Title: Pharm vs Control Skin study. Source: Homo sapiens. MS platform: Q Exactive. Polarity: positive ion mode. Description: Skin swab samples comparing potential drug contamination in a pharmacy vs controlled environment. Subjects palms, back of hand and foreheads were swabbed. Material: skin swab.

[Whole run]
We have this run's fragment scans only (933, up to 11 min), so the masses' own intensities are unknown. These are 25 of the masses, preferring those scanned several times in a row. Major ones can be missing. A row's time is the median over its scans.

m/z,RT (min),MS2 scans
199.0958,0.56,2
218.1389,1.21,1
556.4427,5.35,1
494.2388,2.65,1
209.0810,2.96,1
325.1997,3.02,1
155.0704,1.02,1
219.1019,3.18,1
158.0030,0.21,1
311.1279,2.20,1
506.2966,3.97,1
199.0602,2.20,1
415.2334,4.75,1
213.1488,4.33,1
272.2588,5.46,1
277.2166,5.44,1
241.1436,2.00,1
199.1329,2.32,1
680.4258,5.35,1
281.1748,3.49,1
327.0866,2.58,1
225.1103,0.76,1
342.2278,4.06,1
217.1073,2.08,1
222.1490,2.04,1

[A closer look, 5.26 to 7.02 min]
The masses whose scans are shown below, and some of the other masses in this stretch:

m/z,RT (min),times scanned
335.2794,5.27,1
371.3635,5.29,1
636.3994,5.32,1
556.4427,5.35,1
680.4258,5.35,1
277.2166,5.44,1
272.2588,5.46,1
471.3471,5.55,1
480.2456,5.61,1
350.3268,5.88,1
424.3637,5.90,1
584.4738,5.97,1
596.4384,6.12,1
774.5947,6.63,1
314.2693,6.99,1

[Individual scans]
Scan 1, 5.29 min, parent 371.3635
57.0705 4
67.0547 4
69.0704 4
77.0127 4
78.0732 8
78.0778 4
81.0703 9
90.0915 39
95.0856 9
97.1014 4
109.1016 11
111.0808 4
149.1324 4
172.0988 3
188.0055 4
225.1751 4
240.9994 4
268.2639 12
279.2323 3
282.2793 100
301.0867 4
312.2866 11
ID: Fragments: 282.2793 C18H36NO+, 268.2639 C17H34NO+, 90.0915 C4H12NO+. C22H47N2O2+; most likely C22H47N2O2 as [M]+. No structure assigned. (p = 0.77).
Candidates for C22H47N2O2 [M]+, with the chance of each:
  CCCCCCCCCCCCCCC(=O)NCCC[N+](C)(C)CCO 16%
  CCCCCCCCCCCCCCCC(=O)NCC[N+](C)(C)CCO (in silico) 3%
  not listed 81%

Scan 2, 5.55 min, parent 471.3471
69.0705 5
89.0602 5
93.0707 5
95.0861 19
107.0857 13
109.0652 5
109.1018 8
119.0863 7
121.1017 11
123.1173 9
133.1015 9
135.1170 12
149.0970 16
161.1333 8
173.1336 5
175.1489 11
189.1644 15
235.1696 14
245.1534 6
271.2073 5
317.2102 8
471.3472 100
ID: Peaks explained: 149.0970 C10H13O+, 95.0861 C7H11+. [M+H]+ of C30H46O4, probably enoxolone, CC1(C(=O)O)CCC2(C)CCC3(C)C(=CC(=O)C4C5(C)CCC(O)C(C)(C)C5CCC43C)C2C1. (p = 0.75). Likely class: Prenol lipids.
Candidates for C30H46O4 [M+H]+, with the chance of each:
  enoxolone, CC1(C(=O)O)CCC2(C)CCC3(C)C(=CC(=O)C4C5(C)CCC(O)C(C)(C)C5CCC43C)C2C1 75%
  CC1(C(=O)O)CCC2(C)CCC3(C)C(C(=O)C=C4C5(C)CCC(O)C(C)(C)C5CCC43C)C2C1 4%
  not listed 21%

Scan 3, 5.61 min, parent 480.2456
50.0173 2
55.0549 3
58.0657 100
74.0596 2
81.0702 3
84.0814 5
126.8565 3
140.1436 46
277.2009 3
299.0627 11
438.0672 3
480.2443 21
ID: Small ions: 140.1436 C9H18N+, 84.0814 C5H10N+. Formula: undetermined. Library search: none.

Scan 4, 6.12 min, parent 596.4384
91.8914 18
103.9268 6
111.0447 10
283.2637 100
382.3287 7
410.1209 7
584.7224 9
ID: Small ions: 111.0447 C6H7O2+. Candidate ion formulas, none certain: C30H62NO10+ 0.11. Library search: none.

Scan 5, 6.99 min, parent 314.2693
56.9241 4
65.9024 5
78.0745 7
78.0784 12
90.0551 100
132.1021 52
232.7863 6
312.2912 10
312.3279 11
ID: Fragments: 132.1021 C6H14NO2+, 90.0551 C3H8NO2+. Ion formula C18H36NO3+; adduct and structure open. (p = 0.96). Likely class: Carboxylic acids and derivatives.
Candidates for C18H35NO3 [M+H]+, with the chance of each:
  propan-2-yl 2-[dodecanoyl(methyl)amino]acetate, CCCCCCCCCCCC(=O)N(C)CC(=O)OC(C)C 12%
  2-(pentadecanoylamino)propanoic acid, CCCCCCCCCCCCCCC(=O)NC(C)C(=O)O 10%
  not listed 78%

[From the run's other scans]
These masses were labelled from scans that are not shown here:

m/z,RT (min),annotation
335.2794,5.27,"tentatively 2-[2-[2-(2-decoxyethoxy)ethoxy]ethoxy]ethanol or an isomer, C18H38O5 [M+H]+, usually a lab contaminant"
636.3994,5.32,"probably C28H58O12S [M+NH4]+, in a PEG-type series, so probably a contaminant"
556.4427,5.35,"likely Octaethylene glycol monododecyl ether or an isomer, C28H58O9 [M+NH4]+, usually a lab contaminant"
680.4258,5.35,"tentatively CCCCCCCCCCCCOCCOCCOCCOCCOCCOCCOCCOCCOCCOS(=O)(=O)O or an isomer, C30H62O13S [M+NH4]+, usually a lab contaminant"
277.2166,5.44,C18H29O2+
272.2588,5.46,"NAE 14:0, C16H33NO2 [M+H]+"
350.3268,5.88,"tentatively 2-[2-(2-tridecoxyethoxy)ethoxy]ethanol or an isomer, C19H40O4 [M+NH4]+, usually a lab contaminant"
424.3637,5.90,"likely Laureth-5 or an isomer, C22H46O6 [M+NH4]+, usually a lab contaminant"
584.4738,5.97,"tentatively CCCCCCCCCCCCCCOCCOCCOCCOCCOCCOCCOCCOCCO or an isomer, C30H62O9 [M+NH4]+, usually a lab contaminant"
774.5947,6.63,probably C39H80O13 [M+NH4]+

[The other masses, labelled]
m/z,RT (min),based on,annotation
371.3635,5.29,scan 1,probably C22H47N2O2 [M]+
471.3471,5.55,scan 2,"likely enoxolone, C30H46O4 [M+H]+"
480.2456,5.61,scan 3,unassigned
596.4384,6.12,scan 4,unassigned
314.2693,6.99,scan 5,C18H36NO3+